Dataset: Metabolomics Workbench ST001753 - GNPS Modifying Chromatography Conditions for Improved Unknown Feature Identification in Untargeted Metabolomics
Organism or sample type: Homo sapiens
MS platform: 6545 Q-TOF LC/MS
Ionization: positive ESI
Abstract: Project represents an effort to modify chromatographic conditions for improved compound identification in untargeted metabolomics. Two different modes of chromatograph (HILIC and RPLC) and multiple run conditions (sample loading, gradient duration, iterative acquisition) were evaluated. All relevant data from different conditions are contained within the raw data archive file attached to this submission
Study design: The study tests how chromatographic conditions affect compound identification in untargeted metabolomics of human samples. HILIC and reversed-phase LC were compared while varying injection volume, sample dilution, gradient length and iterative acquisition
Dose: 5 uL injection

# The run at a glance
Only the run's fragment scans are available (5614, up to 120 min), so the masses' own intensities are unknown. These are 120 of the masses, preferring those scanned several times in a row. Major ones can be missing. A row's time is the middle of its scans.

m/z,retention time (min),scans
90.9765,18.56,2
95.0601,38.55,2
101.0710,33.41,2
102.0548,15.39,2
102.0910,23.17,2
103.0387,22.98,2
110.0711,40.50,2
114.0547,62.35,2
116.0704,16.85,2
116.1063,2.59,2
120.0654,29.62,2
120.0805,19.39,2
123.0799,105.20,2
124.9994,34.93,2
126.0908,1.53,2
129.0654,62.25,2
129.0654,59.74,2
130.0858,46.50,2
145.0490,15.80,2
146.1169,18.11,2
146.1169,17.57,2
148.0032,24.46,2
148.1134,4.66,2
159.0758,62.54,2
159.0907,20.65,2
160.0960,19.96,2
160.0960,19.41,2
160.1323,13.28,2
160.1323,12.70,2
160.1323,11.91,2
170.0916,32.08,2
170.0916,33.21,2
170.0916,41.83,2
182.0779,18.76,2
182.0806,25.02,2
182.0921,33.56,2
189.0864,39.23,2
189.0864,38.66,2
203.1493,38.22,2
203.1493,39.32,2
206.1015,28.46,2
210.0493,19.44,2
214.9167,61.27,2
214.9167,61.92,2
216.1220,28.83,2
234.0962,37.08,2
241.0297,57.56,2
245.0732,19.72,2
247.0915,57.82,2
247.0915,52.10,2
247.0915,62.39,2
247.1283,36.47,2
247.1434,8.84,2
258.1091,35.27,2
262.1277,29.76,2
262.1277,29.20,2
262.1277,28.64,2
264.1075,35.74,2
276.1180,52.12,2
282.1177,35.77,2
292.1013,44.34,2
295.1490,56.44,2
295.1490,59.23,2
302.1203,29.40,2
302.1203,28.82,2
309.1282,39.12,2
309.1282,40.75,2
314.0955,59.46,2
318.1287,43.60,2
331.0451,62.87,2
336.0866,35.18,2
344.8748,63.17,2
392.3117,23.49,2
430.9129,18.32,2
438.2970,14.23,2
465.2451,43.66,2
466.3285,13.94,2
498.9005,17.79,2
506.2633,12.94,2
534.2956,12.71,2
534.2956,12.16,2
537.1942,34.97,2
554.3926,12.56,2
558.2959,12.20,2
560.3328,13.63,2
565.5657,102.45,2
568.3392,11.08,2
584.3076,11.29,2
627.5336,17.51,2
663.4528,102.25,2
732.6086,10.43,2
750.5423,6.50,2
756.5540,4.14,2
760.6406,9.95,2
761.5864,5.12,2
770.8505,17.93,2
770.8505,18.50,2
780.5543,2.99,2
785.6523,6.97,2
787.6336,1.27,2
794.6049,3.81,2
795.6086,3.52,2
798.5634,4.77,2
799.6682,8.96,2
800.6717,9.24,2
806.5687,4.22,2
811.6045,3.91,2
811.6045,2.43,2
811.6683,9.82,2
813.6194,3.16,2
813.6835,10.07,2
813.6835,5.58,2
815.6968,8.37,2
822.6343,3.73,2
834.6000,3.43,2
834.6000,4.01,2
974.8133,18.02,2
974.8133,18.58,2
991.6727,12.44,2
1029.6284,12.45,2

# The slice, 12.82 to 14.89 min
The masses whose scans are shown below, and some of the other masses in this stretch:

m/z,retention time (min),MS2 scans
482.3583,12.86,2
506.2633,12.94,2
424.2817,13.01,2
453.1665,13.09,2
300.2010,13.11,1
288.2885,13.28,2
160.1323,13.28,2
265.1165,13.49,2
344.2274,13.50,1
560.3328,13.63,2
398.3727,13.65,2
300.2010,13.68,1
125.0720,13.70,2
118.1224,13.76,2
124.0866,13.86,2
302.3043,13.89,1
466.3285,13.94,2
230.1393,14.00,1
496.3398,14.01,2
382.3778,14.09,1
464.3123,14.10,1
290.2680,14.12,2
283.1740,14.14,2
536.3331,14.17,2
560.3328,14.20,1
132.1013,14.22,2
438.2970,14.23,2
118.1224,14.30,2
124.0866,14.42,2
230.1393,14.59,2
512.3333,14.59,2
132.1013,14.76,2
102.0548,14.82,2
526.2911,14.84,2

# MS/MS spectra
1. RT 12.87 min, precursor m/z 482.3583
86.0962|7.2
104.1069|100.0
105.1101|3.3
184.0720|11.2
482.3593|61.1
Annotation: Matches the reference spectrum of LPC O-16:0: C24H52NO6P, ion [M+H]+. Belongs to ether lysophosphatidylcholine.
Peaks:
- 86.0962 = C5H12N+
- 104.1069 = C5H14NO+
- 184.0720 = C5H15NO4P+
- 482.3593 = precursor

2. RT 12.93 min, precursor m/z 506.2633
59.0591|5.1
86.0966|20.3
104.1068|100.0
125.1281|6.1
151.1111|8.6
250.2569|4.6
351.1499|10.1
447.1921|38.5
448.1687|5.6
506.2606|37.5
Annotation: Probably LPC 14:0, C22H46NO7P, as [M+K]+.
Peaks:
- 86.0966 = C5H12N+
- 104.1068 = C5H14NO+
- 151.1111 = C10H15O+
- 447.1921 = C19H37KO7P+ (C3H9N lost)
- 506.2606 = precursor

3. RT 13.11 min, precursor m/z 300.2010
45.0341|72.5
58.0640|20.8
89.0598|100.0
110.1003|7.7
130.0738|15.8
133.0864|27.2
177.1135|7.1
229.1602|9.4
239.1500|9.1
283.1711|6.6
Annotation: The ion is C12H30NO7+.
Peaks:
- 45.0341 = C2H5O+
- 89.0598 = C4H9O2+
- 133.0864 = C6H13O3+
- 239.1500 = C10H23O6+ (C2H7NO lost)

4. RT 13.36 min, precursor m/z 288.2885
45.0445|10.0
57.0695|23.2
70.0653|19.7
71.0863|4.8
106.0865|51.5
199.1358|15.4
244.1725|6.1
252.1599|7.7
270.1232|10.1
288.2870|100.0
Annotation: The ion is C17H38NO2+.
Peaks:
- 57.0695 = C4H9+
- 70.0653 = C4H8N+
- 71.0863 = C5H11+
- 106.0865 = C4H12NO2+ (C13H26 lost)
- 288.2870 = precursor
Possible structures for C17H34O2 [M+NH4]+ (probability):
- Methyl hexadecanoate, CCCCCCCCCCCCCCCC(=O)OC: 29%
- FA 17:0, CCCCCCCCCCCCCCCCC(=O)O: 4%
- something else: 67%

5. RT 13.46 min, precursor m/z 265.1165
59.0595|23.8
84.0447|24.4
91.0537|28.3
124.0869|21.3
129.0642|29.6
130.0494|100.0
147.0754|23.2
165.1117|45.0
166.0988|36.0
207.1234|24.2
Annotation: Phenylacetylglutamine, NC(=O)CCC(NC(=O)Cc1ccccc1)C(=O)O; C13H16N2O4, [M+H]+. No standard was run. Class: Carboxylic acids and derivatives.
Peaks:
- 59.0595 = C2H7N2+
- 84.0447 = C4H6NO+ (C9H11NO3 lost)
- 91.0537 = C7H7+ benzyl/tropylium
- 130.0494 = C5H8NO3+ (C8H9NO lost)
- 147.0754 = C5H11N2O3+ (C8H6O lost)
- 166.0988 = C10H14O2+•
- 207.1234 = C12H17NO2+•
Possible structures for C13H16N2O4 [M+H]+ (probability):
- Phenylacetylglutamine, NC(=O)CCC(NC(=O)Cc1ccccc1)C(=O)O: 95%
- something else: 5%

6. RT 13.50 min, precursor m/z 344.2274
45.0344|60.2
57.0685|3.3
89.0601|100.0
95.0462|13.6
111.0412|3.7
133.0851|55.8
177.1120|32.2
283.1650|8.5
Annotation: [M+NH4]+ of C14H30O8; probably heptaethylene glycol, OCCOCCOCCOCCOCCOCCOCCO or a near isomer. Class: Organooxygen compounds.
Peaks:
- 45.0344 = C2H5O+
- 89.0601 = C4H9O2+
- 133.0851 = C6H13O3+
- 177.1120 = C8H17O4+
Possible structures for C14H30O8 [M+NH4]+ (probability):
- heptaethylene glycol, OCCOCCOCCOCCOCCOCCOCCO: 44%
- something else: 56%

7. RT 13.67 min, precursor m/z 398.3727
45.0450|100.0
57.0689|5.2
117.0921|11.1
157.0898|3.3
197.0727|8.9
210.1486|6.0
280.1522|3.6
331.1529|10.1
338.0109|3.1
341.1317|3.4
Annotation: Low-mass fragments fit 57.0689 C4H9+. Candidate ion formulas, none certain: C23H48N3O2+ 0.22.

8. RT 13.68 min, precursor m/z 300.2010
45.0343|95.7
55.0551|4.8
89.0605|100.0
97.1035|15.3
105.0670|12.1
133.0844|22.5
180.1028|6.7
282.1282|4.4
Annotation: [M+NH4]+ of C12H26O7, probably Hexaethylene glycol, OCCOCCOCCOCCOCCOCCO.
Peaks:
- 45.0343 = C2H5O+
- 55.0551 = C4H7+
- 89.0605 = C4H9O2+
Possible structures for C12H26O7 [M+NH4]+ (probability):
- Hexaethylene glycol, OCCOCCOCCOCCOCCOCCO: 90%
- something else: 10%

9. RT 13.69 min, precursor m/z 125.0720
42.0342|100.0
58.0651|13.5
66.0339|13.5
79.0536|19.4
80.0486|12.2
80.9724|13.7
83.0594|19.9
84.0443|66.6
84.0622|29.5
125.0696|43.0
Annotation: The ion is C6H9N2O+.
Peaks:
- 42.0342 = C2H4N+ (C4H5NO lost)
- 58.0651 = C3H8N+ (C3HNO lost)
- 66.0339 = C4H4N+ (C2H5NO lost)
- 80.0486 = C5H6N+ (CH3NO lost)
- 83.0594 = C4H7N2+ (C2H2O lost)
- 84.0443 = C4H6NO+ (C2H3N lost)
- 125.0696 = precursor

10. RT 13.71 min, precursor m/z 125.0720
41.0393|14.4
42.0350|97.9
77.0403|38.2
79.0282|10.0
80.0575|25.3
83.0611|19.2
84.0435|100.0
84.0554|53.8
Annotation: Precursor loses C2H2O to 83.0611. Low-mass fragments fit 83.0611 C4H7N2+, 42.0350 C2H4N+, 41.0393 C3H5+.

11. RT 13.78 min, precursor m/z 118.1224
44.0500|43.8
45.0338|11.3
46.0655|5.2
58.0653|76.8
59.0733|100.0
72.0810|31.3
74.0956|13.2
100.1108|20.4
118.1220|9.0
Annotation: [M+H]+ of C6H15NO, probably N,N-Diethylethanolamine, CCN(CC)CCO. Class: Organonitrogen compounds.
Peaks:
- 44.0500 = C2H6N+ (C4H10O lost)
- 45.0338 = C2H5O+ (C4H11N lost)
- 46.0655 = C2H8N+ (C4H8O lost)
- 58.0653 = C3H8N+ (C3H8O lost)
- 72.0810 = C4H10N+ (C2H6O lost)
- 74.0956 = C4H12N+ (C2H4O lost)
- 100.1108 = C6H14N+ (H2O lost)
- 118.1220 = precursor
Possible structures for C6H15NO [M+H]+ (probability):
- N,N-Diethylethanolamine, CCN(CC)CCO: 80%
- something else: 20%

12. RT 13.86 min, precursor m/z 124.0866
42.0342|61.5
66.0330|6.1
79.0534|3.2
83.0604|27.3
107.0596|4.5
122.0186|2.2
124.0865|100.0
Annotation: The ion is C6H10N3+.
Peaks:
- 42.0342 = C2H4N+ (C4H6N2 lost)
- 66.0330 = C4H4N+ (C2H6N2 lost)
- 83.0604 = C4H7N2+ (C2H3N lost)
- 107.0596 = C6H7N2+ (NH3 lost)
- 124.0865 = precursor

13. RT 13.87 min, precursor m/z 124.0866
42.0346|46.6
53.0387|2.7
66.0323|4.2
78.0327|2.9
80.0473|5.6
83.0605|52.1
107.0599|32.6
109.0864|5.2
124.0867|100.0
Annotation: The ion is C6H10N3+.
Peaks:
- 42.0346 = C2H4N+ (C4H6N2 lost)
- 53.0387 = C4H5+ (C2H5N3 lost)
- 78.0327 = C5H4N+ (CH6N2 lost)
- 83.0605 = C4H7N2+ (C2H3N lost)
- 107.0599 = C6H7N2+ (NH3 lost)
- 124.0867 = precursor

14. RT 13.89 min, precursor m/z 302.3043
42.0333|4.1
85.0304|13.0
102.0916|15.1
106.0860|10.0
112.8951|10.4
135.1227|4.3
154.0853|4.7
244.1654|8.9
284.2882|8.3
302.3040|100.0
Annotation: The ion is C18H40NO2+.

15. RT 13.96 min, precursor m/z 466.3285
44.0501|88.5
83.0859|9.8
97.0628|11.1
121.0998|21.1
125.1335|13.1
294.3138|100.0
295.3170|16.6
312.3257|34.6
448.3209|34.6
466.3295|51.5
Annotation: Probably LPE O-18:1, C23H48NO6P, as [M+H]+.
Peaks:
- 44.0501 = C2H6N+
- 83.0859 = C6H11+
- 121.0998 = C9H13+
- 294.3138 = C20H40N+ (C3H9O6P lost)
- 312.3257 = C20H42NO+ (C3H7O5P lost)
- 448.3209 = C23H47NO5P+ (H2O lost)
- 466.3295 = precursor

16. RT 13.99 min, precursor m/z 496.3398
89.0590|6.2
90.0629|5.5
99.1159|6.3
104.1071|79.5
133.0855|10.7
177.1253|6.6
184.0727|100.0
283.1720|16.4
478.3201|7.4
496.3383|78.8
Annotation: LPC 16:0, C24H50NO7P, [M+H]+; lysophosphatidylcholine by its class-specific fragments.
Peaks:
- 99.1159 = C7H15+
- 104.1071 = C5H14NO+
- 184.0727 = C5H15NO4P+
- 496.3383 = precursor

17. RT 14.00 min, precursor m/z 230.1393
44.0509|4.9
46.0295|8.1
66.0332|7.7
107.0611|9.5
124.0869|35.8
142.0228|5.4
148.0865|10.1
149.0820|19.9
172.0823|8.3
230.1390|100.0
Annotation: The ion is C12H16N5+. Class: Diazines.
Peaks:
- 66.0332 = C4H4N+ (C8H12N4 lost)
- 107.0611 = C6H7N2+ (C6H9N3 lost)
- 124.0869 = C6H10N3+ (C6H6N2 lost)
- 148.0865 = C8H10N3+ (C4H6N2 lost)
- 149.0820 = C7H9N4+ (C5H7N lost)
- 230.1390 = precursor

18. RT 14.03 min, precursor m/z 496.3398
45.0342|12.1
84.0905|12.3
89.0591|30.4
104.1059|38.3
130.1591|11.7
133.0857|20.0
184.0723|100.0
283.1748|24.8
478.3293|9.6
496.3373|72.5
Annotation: lysophosphatidylcholine; LPC 16:0; C24H50NO7P; [M+H]+.
Peaks:
- 45.0342 = C2H5O+
- 104.1059 = C5H14NO+
- 130.1591 = C8H20N+
- 184.0723 = C5H15NO4P+
- 478.3293 = C24H49NO6P+ (H2O lost)
- 496.3373 = precursor

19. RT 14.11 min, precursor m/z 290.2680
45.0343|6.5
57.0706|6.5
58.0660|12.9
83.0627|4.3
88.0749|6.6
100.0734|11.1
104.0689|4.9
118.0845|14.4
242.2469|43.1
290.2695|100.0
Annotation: Ion formula probably C16H36NO3+.
Peaks:
- 45.0343 = C2H5O+
- 57.0706 = C4H9+
- 58.0660 = C3H8N+
- 88.0749 = C4H10NO+
- 242.2469 = C15H32NO+ (CH4O2 lost)
- 290.2695 = precursor

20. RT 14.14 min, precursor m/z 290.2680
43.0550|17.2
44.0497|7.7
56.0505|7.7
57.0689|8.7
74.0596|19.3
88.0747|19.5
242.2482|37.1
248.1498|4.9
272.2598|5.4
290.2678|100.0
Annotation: The ion is C16H36NO3+. Class: Organonitrogen compounds.
Peaks:
- 43.0550 = C3H7+
- 44.0497 = C2H6N+
- 56.0505 = C3H6N+
- 57.0689 = C4H9+
- 74.0596 = C3H8NO+
- 88.0747 = C4H10NO+
- 242.2482 = C15H32NO+ (CH4O2 lost)
- 272.2598 = C16H34NO2+ (H2O lost)
- 290.2678 = precursor

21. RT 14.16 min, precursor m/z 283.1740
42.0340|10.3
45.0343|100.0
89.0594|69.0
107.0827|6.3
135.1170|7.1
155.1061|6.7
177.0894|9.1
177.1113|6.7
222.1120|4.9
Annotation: [M+H]+ of C12H26O7; best candidate, uncertain: Hexaethylene glycol, OCCOCCOCCOCCOCCOCCO. Class: Organooxygen compounds.
Peaks:
- 45.0343 = C2H5O+
- 89.0594 = C4H9O2+ (C8H18O5 lost)
- 135.1170 = C10H15+
- 155.1061 = C9H15O2+
- 177.1113 = C8H17O4+ (C4H10O3 lost)
Possible structures for C12H26O7 [M+H]+ (probability):
- Hexaethylene glycol, OCCOCCOCCOCCOCCOCCO: 68%
- something else: 32%

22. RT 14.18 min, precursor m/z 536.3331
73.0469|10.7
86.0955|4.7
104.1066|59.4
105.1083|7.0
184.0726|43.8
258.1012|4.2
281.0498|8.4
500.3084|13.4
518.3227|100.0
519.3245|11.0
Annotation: Ion C26H51NO8P+, likely [M+H]+ of C26H50NO8P; structure open. Class: Glycerophospholipids.
Peaks:
- 86.0955 = C5H12N+
- 104.1066 = C5H14NO+
- 184.0726 = C5H15NO4P+
- 518.3227 = C26H49NO7P+ (H2O lost)

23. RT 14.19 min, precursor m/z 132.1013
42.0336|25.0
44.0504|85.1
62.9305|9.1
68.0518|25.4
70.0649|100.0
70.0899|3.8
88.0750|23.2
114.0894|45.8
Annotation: Ion C6H14NO2+, likely [M+H]+ of C6H13NO2; structure open.
Peaks:
- 42.0336 = C2H4N+ (C4H10O2 lost)
- 44.0504 = C2H6N+ (C4H8O2 lost)
- 70.0649 = C4H8N+ (C2H6O2 lost)
- 88.0750 = C4H10NO+ (C2H4O lost)
Possible structures for C6H13NO2 [M+H]+ (probability):
- 4-(2-Hydroxyethyl)morpholine, OCCN1CCOCC1: 17%
- something else: 83%

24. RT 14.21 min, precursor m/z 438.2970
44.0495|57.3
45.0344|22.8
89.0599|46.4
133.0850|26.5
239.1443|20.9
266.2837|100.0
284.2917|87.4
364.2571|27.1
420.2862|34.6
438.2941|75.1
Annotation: Probably LPE O-16:1, C21H44NO6P, as [M+H]+.
Peaks:
- 44.0495 = C2H6N+
- 45.0344 = C2H5O+
- 239.1443 = C17H19O+
- 266.2837 = C18H36N+ (C3H9O6P lost)
- 420.2862 = C21H43NO5P+ (H2O lost)
- 438.2941 = precursor

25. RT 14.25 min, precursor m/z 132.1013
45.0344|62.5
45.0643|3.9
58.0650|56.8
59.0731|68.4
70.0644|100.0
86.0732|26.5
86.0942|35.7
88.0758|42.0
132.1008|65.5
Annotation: The ion is C6H14NO2+.
Peaks:
- 45.0344 = C2H5O+ (C4H9NO lost)
- 58.0650 = C3H8N+ (C3H6O2 lost)
- 70.0644 = C4H8N+ (C2H6O2 lost)
- 88.0758 = C4H10NO+ (C2H4O lost)
- 132.1008 = precursor

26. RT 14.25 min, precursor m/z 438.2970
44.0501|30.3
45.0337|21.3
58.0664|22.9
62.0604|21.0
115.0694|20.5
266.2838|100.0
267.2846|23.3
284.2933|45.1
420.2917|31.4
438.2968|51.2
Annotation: Tentatively the lipid LPE O-16:1 (C21H44NO6P, [M+H]+).
Peaks:
- 44.0501 = C2H6N+
- 45.0337 = C2H5O+
- 62.0604 = C2H8NO+
- 266.2838 = C18H36N+ (C3H9O6P lost)
- 284.2933 = C18H38NO+ (C3H7O5P lost)
- 438.2968 = precursor

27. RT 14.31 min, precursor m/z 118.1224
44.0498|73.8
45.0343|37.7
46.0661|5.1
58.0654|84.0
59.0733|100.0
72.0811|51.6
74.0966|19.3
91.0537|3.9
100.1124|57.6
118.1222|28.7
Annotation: [M+H]+ of C6H15NO, probably N,N-Diethylethanolamine, CCN(CC)CCO. Class: Organonitrogen compounds.
Peaks:
- 44.0498 = C2H6N+ (C4H10O lost)
- 45.0343 = C2H5O+ (C4H11N lost)
- 46.0661 = C2H8N+ (C4H8O lost)
- 58.0654 = C3H8N+ (C3H8O lost)
- 72.0811 = C4H10N+ (C2H6O lost)
- 74.0966 = C4H12N+ (C2H4O lost)
- 100.1124 = C6H14N+ (H2O lost)
- 118.1222 = precursor
Possible structures for C6H15NO [M+H]+ (probability):
- N,N-Diethylethanolamine, CCN(CC)CCO: 80%
- something else: 20%

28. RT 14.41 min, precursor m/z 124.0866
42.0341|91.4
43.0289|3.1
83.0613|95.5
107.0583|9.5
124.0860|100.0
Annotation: The ion is C6H10N3+.
Peaks:
- 42.0341 = C2H4N+ (C4H6N2 lost)
- 83.0613 = C4H7N2+ (C2H3N lost)
- 124.0860 = precursor

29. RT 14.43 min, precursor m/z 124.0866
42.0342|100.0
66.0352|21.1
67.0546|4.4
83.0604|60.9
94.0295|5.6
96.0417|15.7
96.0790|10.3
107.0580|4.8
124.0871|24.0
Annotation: The ion is C6H10N3+.
Peaks:
- 42.0342 = C2H4N+ (C4H6N2 lost)
- 67.0546 = C5H7+ (CH3N3 lost)
- 83.0604 = C4H7N2+ (C2H3N lost)
- 124.0871 = precursor

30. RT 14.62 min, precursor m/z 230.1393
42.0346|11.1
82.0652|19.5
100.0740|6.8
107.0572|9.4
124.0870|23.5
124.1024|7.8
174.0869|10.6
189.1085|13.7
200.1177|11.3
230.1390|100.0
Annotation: The ion is C12H16N5+. Class: Diazines.
Peaks:
- 42.0346 = C2H4N+ (C10H12N4 lost)
- 82.0652 = C5H8N+ (C7H8N4 lost)
- 124.0870 = C6H10N3+ (C6H6N2 lost)
- 230.1390 = precursor

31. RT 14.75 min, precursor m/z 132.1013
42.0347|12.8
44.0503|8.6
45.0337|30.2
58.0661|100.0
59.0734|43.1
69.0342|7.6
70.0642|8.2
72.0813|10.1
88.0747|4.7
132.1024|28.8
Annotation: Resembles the [M]+ spectrum of Choline (C[N+](C)(C)CCO, m/z 104.1070); the precursor differs by +CO. 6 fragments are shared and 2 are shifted. That gives C6H14NO2+. The link is tentative.
Peaks:
- 44.0503 = C2H6N+ (C4H8O2 lost)
- 45.0337 = C2H5O+ (C4H9NO lost)
- 58.0661 = C3H8N+ (C3H6O2 lost)
- 69.0342 = C4H5O+
- 70.0642 = C4H8N+ (C2H6O2 lost)
- 72.0813 = C4H10N+ (C2H4O2 lost)
- 88.0747 = C4H10NO+ (C2H4O lost)
- 132.1024 = precursor

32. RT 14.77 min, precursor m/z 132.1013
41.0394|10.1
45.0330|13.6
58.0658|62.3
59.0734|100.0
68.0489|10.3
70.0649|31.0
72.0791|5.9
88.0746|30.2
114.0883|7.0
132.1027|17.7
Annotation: The ion is C6H14NO2+.
Peaks:
- 41.0394 = C3H5+ (C3H9NO2 lost)
- 45.0330 = C2H5O+ (C4H9NO lost)
- 58.0658 = C3H8N+ (C3H6O2 lost)
- 68.0489 = C4H6N+
- 70.0649 = C4H8N+ (C2H6O2 lost)
- 88.0746 = C4H10NO+ (C2H4O lost)
- 132.1027 = precursor

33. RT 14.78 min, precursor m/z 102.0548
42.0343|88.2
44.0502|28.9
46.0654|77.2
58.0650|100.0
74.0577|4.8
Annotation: Ion C4H8NO2+, likely [M+H]+ of C4H7NO2; structure open.
Peaks:
- 42.0343 = C2H4N+ (C2H4O2 lost)
- 44.0502 = C2H6N+ (C2H2O2 lost)
- 46.0654 = C2H8N+ (C2O2 lost)
- 58.0650 = C3H8N+ (CO2 lost)

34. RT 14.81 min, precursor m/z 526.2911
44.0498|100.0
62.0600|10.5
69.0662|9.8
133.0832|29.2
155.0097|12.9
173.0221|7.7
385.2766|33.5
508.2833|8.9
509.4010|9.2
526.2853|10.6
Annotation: Fragments are those of a lysophosphatidylethanolamine. Mass fits LPE 22:6, C27H44NO7P, as [M+H]+.
Peaks:
- 44.0498 = C2H6N+
- 62.0600 = C2H8NO+
- 155.0097 = C3H8O5P+
- 508.2833 = C27H43NO6P+ (H2O lost)

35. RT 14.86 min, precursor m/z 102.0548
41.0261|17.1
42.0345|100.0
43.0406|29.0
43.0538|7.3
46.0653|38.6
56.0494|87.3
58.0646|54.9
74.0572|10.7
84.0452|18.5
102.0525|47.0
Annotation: Ion C4H8NO2+, likely [M+H]+ of C4H7NO2; structure open.
Peaks:
- 42.0345 = C2H4N+ (C2H4O2 lost)
- 43.0538 = C3H7+ (CHNO2 lost)
- 46.0653 = C2H8N+ (C2O2 lost)
- 56.0494 = C3H6N+ (CH2O2 lost)
- 58.0646 = C3H8N+ (CO2 lost)
- 84.0452 = C4H6NO+ (H2O lost)

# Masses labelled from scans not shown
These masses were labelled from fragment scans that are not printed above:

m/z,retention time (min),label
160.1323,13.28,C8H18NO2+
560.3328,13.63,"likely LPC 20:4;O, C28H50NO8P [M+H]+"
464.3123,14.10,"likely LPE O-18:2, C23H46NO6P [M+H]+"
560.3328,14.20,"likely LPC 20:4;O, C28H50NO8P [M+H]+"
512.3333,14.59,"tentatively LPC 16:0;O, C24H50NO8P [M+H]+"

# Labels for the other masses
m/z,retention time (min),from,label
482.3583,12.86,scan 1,"putatively LPC O-16:0, C24H52NO6P [M+H]+"
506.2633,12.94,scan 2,"likely LPC 14:0, C22H46NO7P [M+K]+"
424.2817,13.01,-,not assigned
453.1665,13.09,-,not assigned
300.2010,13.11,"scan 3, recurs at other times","C12H30NO7+ (perhaps background, or a peak's tail)"
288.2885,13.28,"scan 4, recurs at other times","C17H38NO2+ (perhaps background, or a peak's tail)"
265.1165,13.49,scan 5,"Phenylacetylglutamine, C13H16N2O4 [M+H]+"
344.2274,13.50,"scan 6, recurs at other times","likely heptaethylene glycol or an isomer, C14H30O8 [M+NH4]+, usually a lab contaminant (perhaps background, or a peak's tail)"
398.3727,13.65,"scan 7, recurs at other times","not assigned (perhaps background, or a peak's tail)"
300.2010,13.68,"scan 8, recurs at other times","likely Hexaethylene glycol, C12H26O7 [M+NH4]+, usually a lab contaminant (perhaps background, or a peak's tail)"
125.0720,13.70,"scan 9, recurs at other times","C6H9N2O+ (perhaps background, or a peak's tail)"
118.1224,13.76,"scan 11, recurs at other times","likely N,N-Diethylethanolamine, C6H15NO [M+H]+, usually a lab contaminant (perhaps background, or a peak's tail)"
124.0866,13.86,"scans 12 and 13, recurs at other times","C6H10N3+ (perhaps background, or a peak's tail)"
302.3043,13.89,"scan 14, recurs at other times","probably C18H40NO2+ (perhaps background, or a peak's tail)"
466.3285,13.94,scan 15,"likely LPE O-18:1, C23H48NO6P [M+H]+"
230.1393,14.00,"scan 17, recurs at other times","C12H16N5+ (perhaps background, or a peak's tail)"
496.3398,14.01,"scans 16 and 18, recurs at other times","LPC 16:0, C24H50NO7P [M+H]+ (perhaps background, or a peak's tail)"
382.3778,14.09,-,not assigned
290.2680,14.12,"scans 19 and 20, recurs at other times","tentatively C16H36NO3+ (perhaps background, or a peak's tail)"
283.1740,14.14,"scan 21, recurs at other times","tentatively Hexaethylene glycol, C12H26O7 [M+H]+, usually a lab contaminant (perhaps background, or a peak's tail)"
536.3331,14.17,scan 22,probably C26H50NO8P [M+H]+
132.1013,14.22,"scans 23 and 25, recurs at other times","probably C6H13NO2 [M+H]+ (perhaps background, or a peak's tail)"
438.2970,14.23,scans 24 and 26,"likely LPE O-16:1, C21H44NO6P [M+H]+"
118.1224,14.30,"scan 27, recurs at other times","likely N,N-Diethylethanolamine, C6H15NO [M+H]+, usually a lab contaminant (perhaps background, or a peak's tail)"
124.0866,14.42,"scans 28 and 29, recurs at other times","C6H10N3+ (perhaps background, or a peak's tail)"
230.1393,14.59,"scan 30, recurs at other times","C12H16N5+ (perhaps background, or a peak's tail)"
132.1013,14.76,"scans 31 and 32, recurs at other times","C6H14NO2+ (perhaps background, or a peak's tail)"
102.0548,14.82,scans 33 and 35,probably C4H7NO2 [M+H]+
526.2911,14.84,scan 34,"LPE 22:6, C27H44NO7P [M+H]+"